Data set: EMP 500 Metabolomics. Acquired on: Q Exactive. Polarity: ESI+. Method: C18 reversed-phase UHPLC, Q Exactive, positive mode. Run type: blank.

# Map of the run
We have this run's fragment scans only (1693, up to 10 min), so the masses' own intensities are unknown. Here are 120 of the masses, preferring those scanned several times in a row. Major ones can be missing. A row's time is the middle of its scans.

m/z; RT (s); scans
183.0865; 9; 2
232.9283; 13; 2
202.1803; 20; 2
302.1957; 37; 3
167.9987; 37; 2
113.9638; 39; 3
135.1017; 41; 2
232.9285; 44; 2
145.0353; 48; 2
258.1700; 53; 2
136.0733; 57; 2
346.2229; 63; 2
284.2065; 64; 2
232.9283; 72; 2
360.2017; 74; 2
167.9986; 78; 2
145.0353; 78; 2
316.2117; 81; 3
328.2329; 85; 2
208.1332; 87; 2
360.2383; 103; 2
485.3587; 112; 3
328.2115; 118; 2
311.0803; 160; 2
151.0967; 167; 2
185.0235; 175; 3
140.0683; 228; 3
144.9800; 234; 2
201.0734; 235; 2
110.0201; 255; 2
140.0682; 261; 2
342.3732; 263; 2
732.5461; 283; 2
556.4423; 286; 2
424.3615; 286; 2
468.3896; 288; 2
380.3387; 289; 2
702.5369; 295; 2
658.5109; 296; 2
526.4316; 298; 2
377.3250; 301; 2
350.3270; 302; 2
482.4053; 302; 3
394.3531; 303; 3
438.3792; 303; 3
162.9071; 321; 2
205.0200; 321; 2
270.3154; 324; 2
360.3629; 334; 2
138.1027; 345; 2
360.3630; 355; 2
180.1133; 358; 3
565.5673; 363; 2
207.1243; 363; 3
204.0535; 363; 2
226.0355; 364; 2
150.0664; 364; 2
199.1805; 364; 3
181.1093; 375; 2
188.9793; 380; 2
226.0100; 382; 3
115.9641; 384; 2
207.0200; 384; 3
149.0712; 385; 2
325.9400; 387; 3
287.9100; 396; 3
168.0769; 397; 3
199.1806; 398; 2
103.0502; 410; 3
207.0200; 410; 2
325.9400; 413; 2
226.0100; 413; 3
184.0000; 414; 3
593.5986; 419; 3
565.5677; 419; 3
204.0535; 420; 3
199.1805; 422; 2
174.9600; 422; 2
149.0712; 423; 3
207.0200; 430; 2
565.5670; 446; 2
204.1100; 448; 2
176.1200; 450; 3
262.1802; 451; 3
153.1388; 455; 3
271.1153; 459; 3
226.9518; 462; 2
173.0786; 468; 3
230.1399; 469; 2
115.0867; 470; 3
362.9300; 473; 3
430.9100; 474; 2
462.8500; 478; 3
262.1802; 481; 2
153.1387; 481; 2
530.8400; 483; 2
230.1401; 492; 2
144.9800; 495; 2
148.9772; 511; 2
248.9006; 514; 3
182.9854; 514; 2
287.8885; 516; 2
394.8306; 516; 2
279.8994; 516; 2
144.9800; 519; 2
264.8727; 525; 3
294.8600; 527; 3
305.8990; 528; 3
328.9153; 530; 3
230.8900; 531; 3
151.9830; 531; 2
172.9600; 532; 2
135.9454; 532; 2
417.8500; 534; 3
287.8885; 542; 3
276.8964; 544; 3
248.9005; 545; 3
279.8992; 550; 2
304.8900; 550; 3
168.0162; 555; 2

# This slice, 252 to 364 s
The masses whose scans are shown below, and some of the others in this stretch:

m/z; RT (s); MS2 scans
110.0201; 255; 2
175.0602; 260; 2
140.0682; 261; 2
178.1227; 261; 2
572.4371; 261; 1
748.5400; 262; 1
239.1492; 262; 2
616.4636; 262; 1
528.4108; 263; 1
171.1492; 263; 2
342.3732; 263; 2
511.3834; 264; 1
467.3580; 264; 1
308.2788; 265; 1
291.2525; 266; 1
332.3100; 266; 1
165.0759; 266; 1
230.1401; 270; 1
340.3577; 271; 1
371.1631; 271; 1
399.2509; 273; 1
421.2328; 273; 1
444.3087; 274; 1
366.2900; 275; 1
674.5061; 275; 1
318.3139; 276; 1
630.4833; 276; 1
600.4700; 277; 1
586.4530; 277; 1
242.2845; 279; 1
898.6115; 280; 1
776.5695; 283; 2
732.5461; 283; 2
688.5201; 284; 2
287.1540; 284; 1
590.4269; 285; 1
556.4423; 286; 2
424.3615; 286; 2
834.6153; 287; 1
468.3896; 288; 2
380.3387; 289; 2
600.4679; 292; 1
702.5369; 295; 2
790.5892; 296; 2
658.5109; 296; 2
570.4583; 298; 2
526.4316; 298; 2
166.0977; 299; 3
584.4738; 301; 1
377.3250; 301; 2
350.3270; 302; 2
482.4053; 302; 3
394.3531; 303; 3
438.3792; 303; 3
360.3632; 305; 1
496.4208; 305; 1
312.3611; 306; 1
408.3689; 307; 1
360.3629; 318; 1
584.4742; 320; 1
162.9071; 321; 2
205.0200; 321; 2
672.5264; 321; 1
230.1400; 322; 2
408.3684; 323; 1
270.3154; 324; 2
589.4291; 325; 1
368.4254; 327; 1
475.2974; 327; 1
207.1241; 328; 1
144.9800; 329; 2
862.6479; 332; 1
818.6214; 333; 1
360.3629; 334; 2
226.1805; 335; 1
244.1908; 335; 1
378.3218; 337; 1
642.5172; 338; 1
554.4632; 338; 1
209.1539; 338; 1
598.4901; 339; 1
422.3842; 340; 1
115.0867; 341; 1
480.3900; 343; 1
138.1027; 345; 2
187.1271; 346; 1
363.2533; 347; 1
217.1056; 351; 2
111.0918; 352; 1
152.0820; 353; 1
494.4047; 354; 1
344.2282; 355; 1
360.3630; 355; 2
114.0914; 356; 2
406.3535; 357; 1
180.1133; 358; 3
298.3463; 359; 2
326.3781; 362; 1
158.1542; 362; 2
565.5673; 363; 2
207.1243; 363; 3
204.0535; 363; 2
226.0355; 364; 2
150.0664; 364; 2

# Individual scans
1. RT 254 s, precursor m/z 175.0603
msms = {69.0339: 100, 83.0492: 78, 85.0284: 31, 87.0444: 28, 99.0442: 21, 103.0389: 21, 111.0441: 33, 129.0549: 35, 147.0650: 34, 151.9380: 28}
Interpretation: The ion is C7H11O5+.
Fragment ions: 69.0339 C4H5O+; 83.0492 C5H7O+ (C2H4O4 lost); 85.0284 C4H5O2+ (C3H6O3 lost); 87.0444 C4H7O2+ (C3H4O3 lost); 99.0442 C5H7O2+ (C2H4O3 lost); 103.0389 C4H7O3+ (C3H4O2 lost); 111.0441 C6H7O2+ (CH2O2 + H2O lost); 129.0549 C6H9O3+ (CH2O2 lost); 147.0650 C6H11O4+ (CO lost)

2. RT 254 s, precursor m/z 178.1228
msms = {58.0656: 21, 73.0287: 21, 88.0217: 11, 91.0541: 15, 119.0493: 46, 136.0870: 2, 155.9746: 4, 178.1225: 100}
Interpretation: The ion is C11H16NO+.
Possible structures for C11H16NO [M]+ (probability): trimethyl(phenacyl)azanium, C[N+](C)(C)CC(=O)c1ccccc1 40%; (2-formylphenyl)methyl-trimethylazanium, C[N+](C)(C)Cc1ccccc1C=O 14%; (3-formylphenyl)methyl-trimethylazanium, C[N+](C)(C)Cc1cccc(C=O)c1 10%; (4-formylphenyl)methyl-trimethylazanium, C[N+](C)(C)Cc1ccc(C=O)cc1 3%; other 33%
Fragment ions: 58.0656 C3H8N+; 91.0541 C7H7+ (C4H9NO lost); 119.0493 C8H7O+ (C3H9N lost); 178.1225 C11H16NO+ precursor

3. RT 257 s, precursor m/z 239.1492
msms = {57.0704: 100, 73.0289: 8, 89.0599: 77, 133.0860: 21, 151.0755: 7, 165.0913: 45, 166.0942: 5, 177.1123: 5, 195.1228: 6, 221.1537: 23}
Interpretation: C10H23O6+; most likely C10H22O6 as [M+H]+. No structure assigned. Class: Organooxygen compounds.
Possible structures for C10H22O6 [M+H]+ (probability): pentaethylene glycol, OCCOCCOCCOCCOCCO 15%; other 85%
Fragment ions: 57.0704 C4H9+; 73.0289 C3H5O2+; 89.0599 C4H9O2+; 133.0860 C6H13O3+; 151.0755 C9H11O2+; 177.1123 C8H17O4+ (C2H6O2 lost); 195.1228 C8H19O5+ (C2H4O lost)

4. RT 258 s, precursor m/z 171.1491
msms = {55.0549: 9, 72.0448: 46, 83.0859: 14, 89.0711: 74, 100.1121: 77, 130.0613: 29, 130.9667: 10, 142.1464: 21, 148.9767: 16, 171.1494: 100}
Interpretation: C9H19N2O+; most likely C9H18N2O as [M+H]+. No structure assigned.
Fragment ions: 55.0549 C4H7+; 72.0448 C3H6NO+ (C6H13N lost); 83.0859 C6H11+ (C3H8N2O lost); 89.0711 C3H9N2O+ (C6H10 lost); 100.1121 C6H14N+ (C3H5NO lost); 171.1494 C9H19N2O+ precursor

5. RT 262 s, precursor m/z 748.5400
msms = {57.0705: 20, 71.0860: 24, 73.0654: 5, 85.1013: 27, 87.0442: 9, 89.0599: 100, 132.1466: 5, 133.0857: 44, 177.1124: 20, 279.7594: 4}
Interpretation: Tentatively CCCCCCCCCCOCCOCCOCCOCCOCCOCCOCCOCCOCCOCCOCCOCCOCCO or a related isomer (C36H74O14, [M+NH4]+). Class: Organooxygen compounds.
Fragment ions: 57.0705 C4H9+; 71.0860 C5H11+; 73.0654 C4H9O+; 85.1013 C6H13+; 87.0442 C4H7O2+; 89.0599 C4H9O2+; 133.0857 C6H13O3+; 177.1124 C8H17O4+

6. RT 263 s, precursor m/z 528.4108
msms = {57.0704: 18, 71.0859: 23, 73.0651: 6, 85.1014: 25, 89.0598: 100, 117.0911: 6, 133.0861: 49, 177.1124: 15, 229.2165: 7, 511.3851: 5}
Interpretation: Likely CCCCCCCCCCOCCOCCOCCOCCOCCOCCOCCOCCO or a close isomer (C26H54O9, [M+NH4]+). Class: Organooxygen compounds.
Fragment ions: 57.0704 C4H9+; 71.0859 C5H11+; 73.0651 C4H9O+; 85.1014 C6H13+; 89.0598 C4H9O2+; 117.0911 C6H13O2+; 133.0861 C6H13O3+; 177.1124 C8H17O4+; 229.2165 C14H29O2+; 511.3851 C26H55O9+ (NH3 lost)

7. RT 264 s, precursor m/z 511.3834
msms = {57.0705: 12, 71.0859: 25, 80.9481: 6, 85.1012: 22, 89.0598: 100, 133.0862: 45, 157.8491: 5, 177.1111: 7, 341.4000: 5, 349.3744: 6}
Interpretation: Appears at about the same time as scan 6, and together they fit one molecule, C26H54O9, as [M+NH4]+ there and [M+H]+ here. Tentatively CCCCCCCCCCOCCOCCOCCOCCOCCOCCOCCOCCO or a related isomer (C26H54O9, [M+H]+). Class: Organooxygen compounds.
Fragment ions: 57.0705 C4H9+; 71.0859 C5H11+; 85.1012 C6H13+; 89.0598 C4H9O2+; 133.0862 C6H13O3+

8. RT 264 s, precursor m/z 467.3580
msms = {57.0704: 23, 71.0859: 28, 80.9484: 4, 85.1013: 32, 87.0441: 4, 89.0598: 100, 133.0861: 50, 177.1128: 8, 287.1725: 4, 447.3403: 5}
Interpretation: Tentatively CCCCCCCCCCOCCOCCOCCOCCOCCOCCOCCO or a related isomer (C24H50O8, [M+H]+). Class: Organooxygen compounds.
Fragment ions: 57.0704 C4H9+; 71.0859 C5H11+; 85.1013 C6H13+; 87.0441 C4H7O2+; 89.0598 C4H9O2+; 133.0861 C6H13O3+; 177.1128 C8H17O4+

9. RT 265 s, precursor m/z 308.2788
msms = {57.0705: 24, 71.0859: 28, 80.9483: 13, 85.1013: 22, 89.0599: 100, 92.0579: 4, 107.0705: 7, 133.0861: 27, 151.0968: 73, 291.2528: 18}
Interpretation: C16H38NO4+; most likely C16H34O4 as [M+NH4]+. No structure assigned. Class: Organooxygen compounds.
Possible structures for C16H34O4 [M+NH4]+ (probability): 2-[2-(2-decoxyethoxy)ethoxy]ethanol, CCCCCCCCCCOCCOCCOCCO 49%; 2-[2-[2-(8-methylnonoxy)ethoxy]ethoxy]ethanol, CC(C)CCCCCCCOCCOCCOCCO 14%; 2-[2-[2-(3-methylnonoxy)ethoxy]ethoxy]ethanol, CCCCCCC(C)CCOCCOCCOCCO 6%; 2-[2-[2-(7-methylnonoxy)ethoxy]ethoxy]ethanol, CCC(C)CCCCCCOCCOCCOCCO 4%; other 27%
Fragment ions: 57.0705 C4H9+; 71.0859 C5H11+; 85.1013 C6H13+; 107.0705 C4H11O3+; 151.0968 C6H15O4+; 291.2528 C16H35O4+ (NH3 lost)

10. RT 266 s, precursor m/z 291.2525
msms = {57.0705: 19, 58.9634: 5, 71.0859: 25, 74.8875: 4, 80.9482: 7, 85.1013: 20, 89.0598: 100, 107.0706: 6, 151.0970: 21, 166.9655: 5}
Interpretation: Appears at about the same time as scan 9, and the two masses fit one molecule, C16H34O4, as [M+NH4]+ there and [M+H]+ here. Likely 2-[2-(2-decoxyethoxy)ethoxy]ethanol, CCCCCCCCCCOCCOCCOCCO or a close isomer (C16H34O4, [M+H]+). Class: Organooxygen compounds.
Fragment ions: 57.0705 C4H9+; 71.0859 C5H11+; 85.1013 C6H13+; 107.0706 C4H11O3+; 151.0970 C6H15O4+

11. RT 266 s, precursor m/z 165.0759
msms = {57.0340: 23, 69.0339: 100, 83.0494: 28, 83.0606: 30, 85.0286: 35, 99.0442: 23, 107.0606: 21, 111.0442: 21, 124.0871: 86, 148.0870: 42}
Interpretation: C6H13O5+; most likely C6H12O5 as [M+H]+. No structure assigned. Class: Organooxygen compounds.
Possible structures (probability): 1,5-anhydro-glucitol, OCC1OCC(O)C(O)C1O as [M+H]+ 6%; 2-[(1R)-1,2-dihydroxyethyl]oxolane-3,4-diol, OCC(O)C1OCC(O)C1O as [M+H]+ 5%; Mannitol, OCC(O)C(O)C(O)C(O)CO as [M+H-H2O]+ 4%; Arabino-2-deoxyhexose, OCC1OC(O)CC(O)C1O as [M+H]+ 4%; other 81%
Fragment ions: 57.0340 C3H5O+; 69.0339 C4H5O+; 83.0494 C5H7O+; 85.0286 C4H5O2+; 99.0442 C5H7O2+; 111.0442 C6H7O2+ (3 H2O lost)

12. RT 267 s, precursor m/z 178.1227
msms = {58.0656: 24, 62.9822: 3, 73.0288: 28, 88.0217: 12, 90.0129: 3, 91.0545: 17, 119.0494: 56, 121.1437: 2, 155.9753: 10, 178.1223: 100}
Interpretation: The ion is C11H16NO+.
Possible structures for C11H16NO [M]+ (probability): trimethyl(phenacyl)azanium, C[N+](C)(C)CC(=O)c1ccccc1 40%; (2-formylphenyl)methyl-trimethylazanium, C[N+](C)(C)Cc1ccccc1C=O 14%; (3-formylphenyl)methyl-trimethylazanium, C[N+](C)(C)Cc1cccc(C=O)c1 10%; (4-formylphenyl)methyl-trimethylazanium, C[N+](C)(C)Cc1ccc(C=O)cc1 3%; other 33%
Fragment ions: 58.0656 C3H8N+; 91.0545 C7H7+ (C4H9NO lost); 119.0494 C8H7O+ (C3H9N lost); 178.1223 C11H16NO+ precursor

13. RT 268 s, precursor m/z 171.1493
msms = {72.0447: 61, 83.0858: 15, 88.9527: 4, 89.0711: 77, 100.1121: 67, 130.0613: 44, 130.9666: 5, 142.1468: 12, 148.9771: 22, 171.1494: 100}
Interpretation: C9H19N2O+; most likely C9H18N2O as [M+H]+. No structure assigned.
Fragment ions: 72.0447 C3H6NO+ (C6H13N lost); 83.0858 C6H11+ (C3H8N2O lost); 89.0711 C3H9N2O+ (C6H10 lost); 100.1121 C6H14N+ (C3H5NO lost); 171.1494 C9H19N2O+ precursor

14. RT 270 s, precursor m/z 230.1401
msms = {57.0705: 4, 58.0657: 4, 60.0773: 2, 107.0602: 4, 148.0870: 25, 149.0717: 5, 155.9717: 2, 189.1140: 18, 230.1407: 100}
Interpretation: The ion is C12H16N5+. Class: Diazines.
Fragment ions: 57.0705 C4H9+; 58.0657 C3H8N+; 107.0602 C6H7N2+; 148.0870 C8H10N3+ (C4H6N2 lost); 189.1140 C10H13N4+ (C2H3N lost); 230.1407 C12H16N5+ precursor

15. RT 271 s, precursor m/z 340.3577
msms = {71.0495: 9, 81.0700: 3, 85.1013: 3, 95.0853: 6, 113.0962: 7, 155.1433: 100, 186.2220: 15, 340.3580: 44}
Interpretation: The ion is C22H46NO+.
Fragment ions: 71.0495 C4H7O+; 95.0853 C7H11+; 113.0962 C7H13O+; 155.1433 C10H19O+; 186.2220 C12H28N+; 340.3580 C22H46NO+ precursor

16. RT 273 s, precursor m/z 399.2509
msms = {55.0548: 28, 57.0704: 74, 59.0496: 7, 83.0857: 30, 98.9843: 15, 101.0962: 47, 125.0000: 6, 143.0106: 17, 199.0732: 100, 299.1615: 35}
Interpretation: Tri(butoxyethyl)phosphate, CCCCOCCOP(=O)(OCCOCCCC)OCCOCCCC; C18H39O7P, [M+H]+. No standard was run. Class: Organic phosphoric acids and derivatives.
Possible structures for C18H39O7P [M+H]+ (probability): Tri(butoxyethyl)phosphate, CCCCOCCOP(=O)(OCCOCCCC)OCCOCCCC 97%; other 3%
Fragment ions: 55.0548 C4H7+; 57.0704 C4H9+ from *CCCC; 59.0496 C3H7O+; 83.0857 C6H11+; 98.9843 H4O4P+; 101.0962 C6H13O+ from *CCOCCCC; 125.0000 C2H6O4P+; 143.0106 C2H8O5P+; 199.0732 C6H16O5P+; 299.1615 C12H28O6P+ from *OP(=O)(OCCOCCCC)OCCOCCCC

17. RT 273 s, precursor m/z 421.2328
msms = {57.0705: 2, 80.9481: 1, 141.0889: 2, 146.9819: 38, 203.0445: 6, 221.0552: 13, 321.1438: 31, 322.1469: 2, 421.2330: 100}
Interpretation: Elutes with scan 16, and together they fit one molecule, C18H39O7P, as [M+H]+ there and [M+Na]+ here. The ion is then C18H39NaO7P+.
Possible structures for C18H39O7P [M+Na]+ (probability): Tri(butoxyethyl)phosphate, CCCCOCCOP(=O)(OCCOCCCC)OCCOCCCC 17%; other 83%
Fragment ions: 57.0705 C4H9+; 141.0889 C6H14NaO2+; 146.9819 C2H5NaO4P+; 203.0445 C6H13NaO4P+; 221.0552 C6H15NaO5P+; 321.1438 C12H27NaO6P+; 421.2330 C18H39NaO7P+ precursor

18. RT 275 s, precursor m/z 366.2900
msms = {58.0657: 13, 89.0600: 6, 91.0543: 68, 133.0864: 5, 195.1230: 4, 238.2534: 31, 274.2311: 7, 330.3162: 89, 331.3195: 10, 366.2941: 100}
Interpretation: Best ion formula, uncertain: C23H41ClN+.
Fragment ions: 58.0657 C3H8N+; 91.0543 C7H7+; 238.2534 C16H32N+; 330.3162 C23H40N+ (HCl lost); 366.2941 C23H41ClN+ precursor

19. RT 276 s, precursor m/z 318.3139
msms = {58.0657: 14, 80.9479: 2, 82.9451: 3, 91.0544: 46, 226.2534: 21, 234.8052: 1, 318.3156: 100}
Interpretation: Fragments with one fitting formula: 91.0544 C7H7+, 58.0657 C3H8N+.

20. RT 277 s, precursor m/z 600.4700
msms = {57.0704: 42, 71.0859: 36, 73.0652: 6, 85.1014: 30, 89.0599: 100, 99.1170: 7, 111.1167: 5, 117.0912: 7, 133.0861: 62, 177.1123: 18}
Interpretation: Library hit: Polidocanol; C30H62O10; [M+NH4]+; CCCCCCCCCCCCOCCOCCOCCOCCOCCOCCOCCOCCOCCO. The spectrum does not place double bonds or branches. Belongs to Organic oxygen compounds / Organooxygen compounds.
Fragment ions: 57.0704 C4H9+; 71.0859 C5H11+; 73.0652 C4H9O+; 85.1014 C6H13+; 89.0599 C4H9O2+; 99.1170 C7H15+; 111.1167 C8H15+; 117.0912 C6H13O2+; 133.0861 C6H13O3+; 177.1123 C8H17O4+

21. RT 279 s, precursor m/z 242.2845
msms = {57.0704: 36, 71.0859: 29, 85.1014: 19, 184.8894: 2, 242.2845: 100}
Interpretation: The ion is C16H36N+. Class: Organonitrogen compounds.
Fragment ions: 57.0704 C4H9+; 71.0859 C5H11+; 85.1014 C6H13+; 242.2845 C16H36N+ precursor

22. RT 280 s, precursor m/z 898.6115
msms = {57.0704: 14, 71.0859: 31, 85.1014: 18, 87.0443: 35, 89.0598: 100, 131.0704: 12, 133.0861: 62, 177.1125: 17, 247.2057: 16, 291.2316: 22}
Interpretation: Tentatively CCCCCCCCCc1ccc(OCCOCCOCCOCCOCCOCCOCCOCCOCCOCCOCCOCCOCCOCCOCCO)cc1 or a related isomer (C45H84O16, [M+NH4]+).
Possible structures for C45H84O16 [M+NH4]+ (probability): CCCCCCCCCc1ccc(OCCOCCOCCOCCOCCOCCOCCOCCOCCOCCOCCOCCOCCOCCOCCO)cc1 39%; CCC(C)CCC(CC)c1ccc(OCCOCCOCCOCCOCCOCCOCCOCCOCCOCCOCCOCCOCCOCCOCCO)cc1 4%; other 57%
Fragment ions: 57.0704 C4H9+; 71.0859 C5H11+; 85.1014 C6H13+; 87.0443 C4H7O2+; 89.0598 C4H9O2+; 131.0704 C6H11O3+; 133.0861 C6H13O3+; 177.1125 C8H17O4+; 247.2057 C17H27O+; 291.2316 C19H31O2+

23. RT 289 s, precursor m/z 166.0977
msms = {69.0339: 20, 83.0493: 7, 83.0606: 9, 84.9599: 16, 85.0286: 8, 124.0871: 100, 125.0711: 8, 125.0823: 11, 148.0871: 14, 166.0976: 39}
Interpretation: C8H12N3O+; most likely C8H11N3O as [M+H]+. No structure assigned.
Fragment ions: 69.0339 C4H5O+ (C4H7N3 lost); 83.0493 C5H7O+ (C3H5N3 lost); 83.0606 C4H7N2+ (C4H5NO lost); 124.0871 C6H10N3+ (C2H2O lost); 125.0711 C6H9N2O+ (C2H3N lost); 148.0871 C8H10N3+ (H2O lost); 166.0976 C8H12N3O+ precursor

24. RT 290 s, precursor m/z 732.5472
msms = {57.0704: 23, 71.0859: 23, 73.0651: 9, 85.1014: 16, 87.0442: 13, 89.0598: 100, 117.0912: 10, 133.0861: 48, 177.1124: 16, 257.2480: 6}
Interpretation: C36H78NO13+; most likely C36H74O13 as [M+NH4]+. No structure assigned. Class: Organooxygen compounds.
Possible structures for C36H74O13 [M+NH4]+ (probability): CCCCCCCCCCCCOCCOCCOCCOCCOCCOCCOCCOCCOCCOCCOCCOCCO 46%; other 54%
Fragment ions: 57.0704 C4H9+; 71.0859 C5H11+; 73.0651 C4H9O+; 85.1014 C6H13+; 87.0442 C4H7O2+; 89.0598 C4H9O2+; 117.0912 C6H13O2+; 133.0861 C6H13O3+; 177.1124 C8H17O4+; 257.2480 C16H33O2+

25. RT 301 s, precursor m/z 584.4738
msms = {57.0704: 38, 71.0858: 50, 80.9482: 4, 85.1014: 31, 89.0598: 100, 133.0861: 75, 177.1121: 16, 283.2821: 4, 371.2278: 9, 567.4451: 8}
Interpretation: C30H66NO9+; most likely C30H62O9 as [M+NH4]+. No structure assigned. Class: Organooxygen compounds.
Possible structures for C30H62O9 [M+NH4]+ (probability): CCCCCCCCCCCCCCOCCOCCOCCOCCOCCOCCOCCOCCO 50%; other 50%
Fragment ions: 57.0704 C4H9+; 71.0858 C5H11+; 85.1014 C6H13+; 89.0598 C4H9O2+; 133.0861 C6H13O3+; 177.1121 C8H17O4+; 371.2278 C16H35O9+

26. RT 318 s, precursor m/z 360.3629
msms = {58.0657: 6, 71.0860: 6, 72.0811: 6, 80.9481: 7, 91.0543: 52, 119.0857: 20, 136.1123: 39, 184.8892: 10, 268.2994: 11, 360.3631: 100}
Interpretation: The ion is C25H46N+. Class: Benzene and substituted derivatives.
Fragment ions: 58.0657 C3H8N+; 71.0860 C5H11+; 72.0811 C4H10N+; 91.0543 C7H7+; 119.0857 C9H11+; 136.1123 C9H14N+; 268.2994 C18H38N+ (C7H8 lost); 360.3631 C25H46N+ precursor

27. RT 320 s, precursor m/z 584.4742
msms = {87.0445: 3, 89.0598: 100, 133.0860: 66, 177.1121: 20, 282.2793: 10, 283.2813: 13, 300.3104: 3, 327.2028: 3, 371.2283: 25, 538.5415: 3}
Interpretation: Tentatively CCCCCCCCCCCCCCOCCOCCOCCOCCOCCOCCOCCOCCO or a related isomer (C30H62O9, [M+NH4]+). Class: Organooxygen compounds.
Fragment ions: 89.0598 C4H9O2+; 133.0860 C6H13O3+; 177.1121 C8H17O4+; 282.2793 C18H36NO+; 371.2283 C16H35O9+

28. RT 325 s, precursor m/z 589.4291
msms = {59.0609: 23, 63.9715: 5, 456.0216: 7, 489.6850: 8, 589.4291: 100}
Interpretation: Elutes with scan 27, and the two masses fit one molecule, C30H62O9, as [M+NH4]+ there and [M+Na]+ here. So this ion is probably C30H62NaO9+.

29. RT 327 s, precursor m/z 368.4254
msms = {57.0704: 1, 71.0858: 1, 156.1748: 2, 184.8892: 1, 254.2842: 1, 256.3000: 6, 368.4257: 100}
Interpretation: The ion is C25H54N+. Class: Organonitrogen compounds.
Fragment ions: 57.0704 C4H9+; 71.0858 C5H11+; 156.1748 C10H22N+; 254.2842 C17H36N+; 256.3000 C17H38N+; 368.4257 C25H54N+ precursor

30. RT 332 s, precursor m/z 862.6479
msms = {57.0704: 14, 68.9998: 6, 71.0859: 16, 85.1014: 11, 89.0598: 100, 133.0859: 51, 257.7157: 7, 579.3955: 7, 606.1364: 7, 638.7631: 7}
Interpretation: Tentatively CCCCCCCCCCCCCCCOCCOCCOCCOCCOCCOCCOCCOCCOCCOCCOCCOCCOCCOCCO or a related isomer (C43H88O15, [M+NH4]+). Class: Organooxygen compounds.
Fragment ions: 57.0704 C4H9+; 71.0859 C5H11+; 85.1014 C6H13+; 89.0598 C4H9O2+; 133.0859 C6H13O3+

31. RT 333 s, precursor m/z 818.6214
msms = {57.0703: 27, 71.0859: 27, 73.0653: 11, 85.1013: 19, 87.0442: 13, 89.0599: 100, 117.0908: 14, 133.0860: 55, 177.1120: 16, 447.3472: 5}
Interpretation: Tentatively CCCCCCCCCCCCCCCOCCOCCOCCOCCOCCOCCOCCOCCOCCOCCOCCOCCOCCO or a related isomer (C41H84O14, [M+NH4]+). Class: Organooxygen compounds.
Fragment ions: 57.0703 C4H9+; 71.0859 C5H11+; 73.0653 C4H9O+; 85.1013 C6H13+; 87.0442 C4H7O2+; 89.0599 C4H9O2+; 117.0908 C6H13O2+; 133.0860 C6H13O3+; 177.1120 C8H17O4+; 447.3472 C28H47O4+

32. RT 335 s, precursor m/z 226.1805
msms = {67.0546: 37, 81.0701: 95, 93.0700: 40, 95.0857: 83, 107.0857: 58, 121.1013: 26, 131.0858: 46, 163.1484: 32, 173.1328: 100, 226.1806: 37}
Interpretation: The ion is C13H24NO2+.
Fragment ions: 67.0546 C5H7+; 81.0701 C6H9+; 93.0700 C7H9+; 95.0857 C7H11+; 107.0857 C8H11+; 121.1013 C9H13+; 131.0858 C10H11+; 163.1484 C12H19+ (CH5NO2 lost); 173.1328 C13H17+ (2 H2O + NH3 lost); 226.1806 C13H24NO2+ precursor

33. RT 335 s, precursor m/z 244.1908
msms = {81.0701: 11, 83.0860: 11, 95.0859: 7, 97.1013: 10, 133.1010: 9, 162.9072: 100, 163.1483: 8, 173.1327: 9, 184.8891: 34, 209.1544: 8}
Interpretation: The ion is C13H26NO3+. This ion alone may not settle the call. Much of the strong signal is not assigned to this ion.

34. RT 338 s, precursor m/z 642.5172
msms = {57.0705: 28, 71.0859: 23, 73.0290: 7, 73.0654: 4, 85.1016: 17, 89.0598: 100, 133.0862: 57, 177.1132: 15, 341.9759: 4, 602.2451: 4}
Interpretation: C33H72NO10+; most likely C33H68O10 as [M+NH4]+. No structure assigned. Class: Organooxygen compounds.
Fragment ions: 57.0705 C4H9+; 71.0859 C5H11+; 73.0290 C3H5O2+; 73.0654 C4H9O+; 85.1016 C6H13+; 89.0598 C4H9O2+; 133.0862 C6H13O3+; 177.1132 C8H17O4+

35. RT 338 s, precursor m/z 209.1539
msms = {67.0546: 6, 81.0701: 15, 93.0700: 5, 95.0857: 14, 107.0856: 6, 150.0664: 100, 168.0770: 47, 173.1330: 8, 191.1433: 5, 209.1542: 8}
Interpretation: The ion is C13H21O2+.

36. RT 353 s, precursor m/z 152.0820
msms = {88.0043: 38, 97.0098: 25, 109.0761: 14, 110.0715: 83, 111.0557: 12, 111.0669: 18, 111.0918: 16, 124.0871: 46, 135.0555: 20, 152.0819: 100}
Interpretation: The ion is C7H10N3O+.
Fragment ions: 109.0761 C6H9N2+ (HNCO lost); 110.0715 C5H8N3+ (C2H2O lost); 111.0557 C5H7N2O+ (C2H3N lost); 124.0871 C6H10N3+ (CO lost); 135.0555 C7H7N2O+ (NH3 lost); 152.0819 C7H10N3O+ precursor

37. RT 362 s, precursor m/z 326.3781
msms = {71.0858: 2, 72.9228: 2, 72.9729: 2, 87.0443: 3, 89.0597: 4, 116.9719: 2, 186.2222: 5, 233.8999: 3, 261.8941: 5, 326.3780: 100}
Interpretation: Best ion formula, uncertain: C22H48N+.

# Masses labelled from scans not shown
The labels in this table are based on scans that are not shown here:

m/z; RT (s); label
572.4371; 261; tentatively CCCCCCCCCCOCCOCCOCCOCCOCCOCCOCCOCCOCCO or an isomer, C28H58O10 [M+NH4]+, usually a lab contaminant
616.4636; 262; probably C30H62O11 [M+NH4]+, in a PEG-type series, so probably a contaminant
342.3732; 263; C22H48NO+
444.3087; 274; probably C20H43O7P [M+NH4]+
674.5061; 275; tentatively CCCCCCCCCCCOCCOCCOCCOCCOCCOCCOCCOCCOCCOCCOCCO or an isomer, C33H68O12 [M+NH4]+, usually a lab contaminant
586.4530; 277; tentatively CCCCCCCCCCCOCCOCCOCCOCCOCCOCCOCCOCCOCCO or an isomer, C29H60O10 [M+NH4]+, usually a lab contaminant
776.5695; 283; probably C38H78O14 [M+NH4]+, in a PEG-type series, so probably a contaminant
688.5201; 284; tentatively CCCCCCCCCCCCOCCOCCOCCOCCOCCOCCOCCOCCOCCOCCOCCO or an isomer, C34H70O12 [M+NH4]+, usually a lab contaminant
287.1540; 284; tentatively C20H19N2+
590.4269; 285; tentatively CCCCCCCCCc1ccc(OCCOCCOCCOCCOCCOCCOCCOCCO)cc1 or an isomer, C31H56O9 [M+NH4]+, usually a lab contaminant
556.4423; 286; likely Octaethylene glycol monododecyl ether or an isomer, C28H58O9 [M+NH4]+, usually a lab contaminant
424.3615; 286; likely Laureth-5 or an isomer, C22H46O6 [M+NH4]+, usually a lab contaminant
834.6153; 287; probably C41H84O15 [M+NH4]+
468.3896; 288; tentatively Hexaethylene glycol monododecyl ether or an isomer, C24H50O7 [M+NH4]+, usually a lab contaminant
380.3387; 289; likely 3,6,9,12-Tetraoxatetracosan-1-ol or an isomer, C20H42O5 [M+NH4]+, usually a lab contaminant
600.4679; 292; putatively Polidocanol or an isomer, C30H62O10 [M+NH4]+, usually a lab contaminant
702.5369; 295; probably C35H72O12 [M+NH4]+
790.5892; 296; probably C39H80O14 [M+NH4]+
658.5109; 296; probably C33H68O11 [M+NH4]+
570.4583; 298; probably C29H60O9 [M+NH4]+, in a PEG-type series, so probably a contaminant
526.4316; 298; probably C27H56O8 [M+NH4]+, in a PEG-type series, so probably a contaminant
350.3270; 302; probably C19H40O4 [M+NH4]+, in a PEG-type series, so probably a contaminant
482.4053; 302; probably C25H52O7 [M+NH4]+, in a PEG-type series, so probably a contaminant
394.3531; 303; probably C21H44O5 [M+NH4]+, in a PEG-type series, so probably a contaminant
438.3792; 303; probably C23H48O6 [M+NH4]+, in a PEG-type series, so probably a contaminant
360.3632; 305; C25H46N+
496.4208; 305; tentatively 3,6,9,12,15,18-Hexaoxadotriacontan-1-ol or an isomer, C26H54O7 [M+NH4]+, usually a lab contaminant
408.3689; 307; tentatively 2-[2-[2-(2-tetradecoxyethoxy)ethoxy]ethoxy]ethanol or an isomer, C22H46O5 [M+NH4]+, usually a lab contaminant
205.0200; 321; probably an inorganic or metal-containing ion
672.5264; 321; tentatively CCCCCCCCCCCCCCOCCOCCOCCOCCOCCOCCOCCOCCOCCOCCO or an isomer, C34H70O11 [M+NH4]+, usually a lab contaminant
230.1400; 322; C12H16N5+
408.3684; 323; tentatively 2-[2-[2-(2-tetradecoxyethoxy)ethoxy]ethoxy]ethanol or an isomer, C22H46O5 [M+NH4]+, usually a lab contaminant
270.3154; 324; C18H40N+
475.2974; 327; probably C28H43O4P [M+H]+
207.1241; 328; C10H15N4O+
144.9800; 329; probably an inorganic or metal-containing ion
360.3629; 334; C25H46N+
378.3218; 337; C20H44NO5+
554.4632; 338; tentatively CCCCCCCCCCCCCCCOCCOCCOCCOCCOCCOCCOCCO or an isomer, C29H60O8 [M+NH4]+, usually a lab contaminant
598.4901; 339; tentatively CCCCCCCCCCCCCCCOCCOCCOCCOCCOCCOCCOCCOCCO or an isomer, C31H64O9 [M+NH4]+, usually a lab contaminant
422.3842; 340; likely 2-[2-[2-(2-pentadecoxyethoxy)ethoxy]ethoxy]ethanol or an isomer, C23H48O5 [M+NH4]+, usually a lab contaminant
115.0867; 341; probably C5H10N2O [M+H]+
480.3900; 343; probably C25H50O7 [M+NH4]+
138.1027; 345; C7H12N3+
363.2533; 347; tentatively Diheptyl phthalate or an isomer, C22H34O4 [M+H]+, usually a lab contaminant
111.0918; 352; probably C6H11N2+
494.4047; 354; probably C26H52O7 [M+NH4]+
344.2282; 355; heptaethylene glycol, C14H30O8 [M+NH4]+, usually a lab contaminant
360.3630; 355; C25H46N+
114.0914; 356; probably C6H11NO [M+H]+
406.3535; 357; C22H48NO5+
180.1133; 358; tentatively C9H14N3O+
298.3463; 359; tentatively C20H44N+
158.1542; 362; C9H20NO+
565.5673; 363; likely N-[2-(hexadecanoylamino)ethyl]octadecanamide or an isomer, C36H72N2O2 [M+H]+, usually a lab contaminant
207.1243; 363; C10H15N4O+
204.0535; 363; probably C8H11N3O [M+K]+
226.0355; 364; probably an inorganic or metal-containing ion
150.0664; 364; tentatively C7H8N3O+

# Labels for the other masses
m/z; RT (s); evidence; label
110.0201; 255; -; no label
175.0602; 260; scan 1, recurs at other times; C7H11O5+ (perhaps background, or a peak's tail)
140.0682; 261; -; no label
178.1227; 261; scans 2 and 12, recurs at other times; C11H16NO+ (perhaps background, or a peak's tail)
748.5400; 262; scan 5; tentatively CCCCCCCCCCOCCOCCOCCOCCOCCOCCOCCOCCOCCOCCOCCOCCOCCO or an isomer, C36H74O14 [M+NH4]+, usually a lab contaminant
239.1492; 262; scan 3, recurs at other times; probably C10H22O6 [M+H]+ (perhaps background, or a peak's tail)
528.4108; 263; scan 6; likely CCCCCCCCCCOCCOCCOCCOCCOCCOCCOCCOCCO or an isomer, C26H54O9 [M+NH4]+, usually a lab contaminant
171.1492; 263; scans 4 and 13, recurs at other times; probably C9H18N2O [M+H]+ (perhaps background, or a peak's tail)
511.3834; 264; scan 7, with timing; probably [M+H]+ of the molecule that gives 528.4108 (likely CCCCCCCCCCOCCOCCOCCOCCOCCOCCOCCOCCO or an isomer), usually a lab contaminant
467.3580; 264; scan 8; tentatively CCCCCCCCCCOCCOCCOCCOCCOCCOCCOCCO or an isomer, C24H50O8 [M+H]+, usually a lab contaminant
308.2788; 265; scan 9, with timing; probably [M+NH4]+ of the molecule that gives 291.2525 (likely 2-[2-(2-decoxyethoxy)ethoxy]ethanol or an isomer), usually a lab contaminant
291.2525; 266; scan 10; likely 2-[2-(2-decoxyethoxy)ethoxy]ethanol or an isomer, C16H34O4 [M+H]+, usually a lab contaminant
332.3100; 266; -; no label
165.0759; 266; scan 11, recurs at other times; probably C6H12O5 [M+H]+ (perhaps background, or a peak's tail)
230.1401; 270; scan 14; C12H16N5+
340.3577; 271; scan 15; C22H46NO+
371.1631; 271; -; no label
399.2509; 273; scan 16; Tri(butoxyethyl)phosphate, C18H39O7P [M+H]+, usually a lab contaminant
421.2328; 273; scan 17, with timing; probably [M+Na]+ of the molecule that gives 399.2509 (Tri(butoxyethyl)phosphate), usually a lab contaminant
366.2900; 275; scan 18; tentatively C23H41ClN+
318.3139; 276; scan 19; no label
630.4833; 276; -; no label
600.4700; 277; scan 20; putatively Polidocanol or an isomer, C30H62O10 [M+NH4]+, usually a lab contaminant
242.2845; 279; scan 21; C16H36N+
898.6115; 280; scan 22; tentatively CCCCCCCCCc1ccc(OCCOCCOCCOCCOCCOCCOCCOCCOCCOCCOCCOCCOCCOCCOCCO)cc1 or an isomer, C45H84O16 [M+NH4]+, usually a lab contaminant
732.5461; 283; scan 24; probably C36H74O13 [M+NH4]+, in a PEG-type series, so probably a contaminant
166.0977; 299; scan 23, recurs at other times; probably C8H11N3O [M+H]+ (perhaps background, or a peak's tail)
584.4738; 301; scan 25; probably C30H62O9 [M+NH4]+, in a PEG-type series, so probably a contaminant
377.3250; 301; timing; probably [M+H]+ of the molecule that gives 394.3531 (C21H44O5), in a PEG-type series, so probably a contaminant
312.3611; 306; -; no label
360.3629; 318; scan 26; C25H46N+
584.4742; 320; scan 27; tentatively CCCCCCCCCCCCCCOCCOCCOCCOCCOCCOCCOCCOCCO or an isomer, C30H62O9 [M+NH4]+, usually a lab contaminant
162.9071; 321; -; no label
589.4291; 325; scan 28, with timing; probably [M+Na]+ of the molecule that gives 584.4742 (tentatively CCCCCCCCCCCCCCOCCOCCOCCOCCOCCOCCOCCOCCO or an isomer), usually a lab contaminant
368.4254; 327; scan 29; C25H54N+
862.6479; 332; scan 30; tentatively CCCCCCCCCCCCCCCOCCOCCOCCOCCOCCOCCOCCOCCOCCOCCOCCOCCOCCOCCO or an isomer, C43H88O15 [M+NH4]+, usually a lab contaminant
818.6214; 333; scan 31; tentatively CCCCCCCCCCCCCCCOCCOCCOCCOCCOCCOCCOCCOCCOCCOCCOCCOCCOCCO or an isomer, C41H84O14 [M+NH4]+, usually a lab contaminant
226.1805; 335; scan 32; C13H24NO2+
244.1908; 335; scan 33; probably C13H26NO3+ (the spectrum may be mixed)
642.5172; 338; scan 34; probably C33H68O10 [M+NH4]+, in a PEG-type series, so probably a contaminant
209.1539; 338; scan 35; probably C13H21O2+
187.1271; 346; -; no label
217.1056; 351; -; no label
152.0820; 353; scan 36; C7H10N3O+
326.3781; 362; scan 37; tentatively C22H48N+

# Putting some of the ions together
- At 263 s, 2 masses probably come from one molecule, likely CCCCCCCCCCOCCOCCOCCOCCOCCOCCOCCOCCO or an isomer (C26H54O9), usually a lab contaminant: 528.4108 [M+NH4]+ and 511.3834 [M+H]+.
- At 266 s, 2 masses probably come from one molecule, likely 2-[2-(2-decoxyethoxy)ethoxy]ethanol or an isomer (C16H34O4), usually a lab contaminant: 291.2525 [M+H]+ and 308.2788 [M+NH4]+.
- At 273 s, 2 masses probably come from one molecule, Tri(butoxyethyl)phosphate (C18H39O7P), usually a lab contaminant: 399.2509 [M+H]+ and 421.2328 [M+Na]+.
- At 303 s, 2 masses probably come from one molecule, C21H44O5, in a PEG-type series, so probably a contaminant: 394.3531 [M+NH4]+ and 377.3250 [M+H]+.
- At 320 s, 2 masses probably come from one molecule, tentatively CCCCCCCCCCCCCCOCCOCCOCCOCCOCCOCCOCCOCCO or an isomer (C30H62O9), usually a lab contaminant: 584.4742 [M+NH4]+ and 589.4291 [M+Na]+.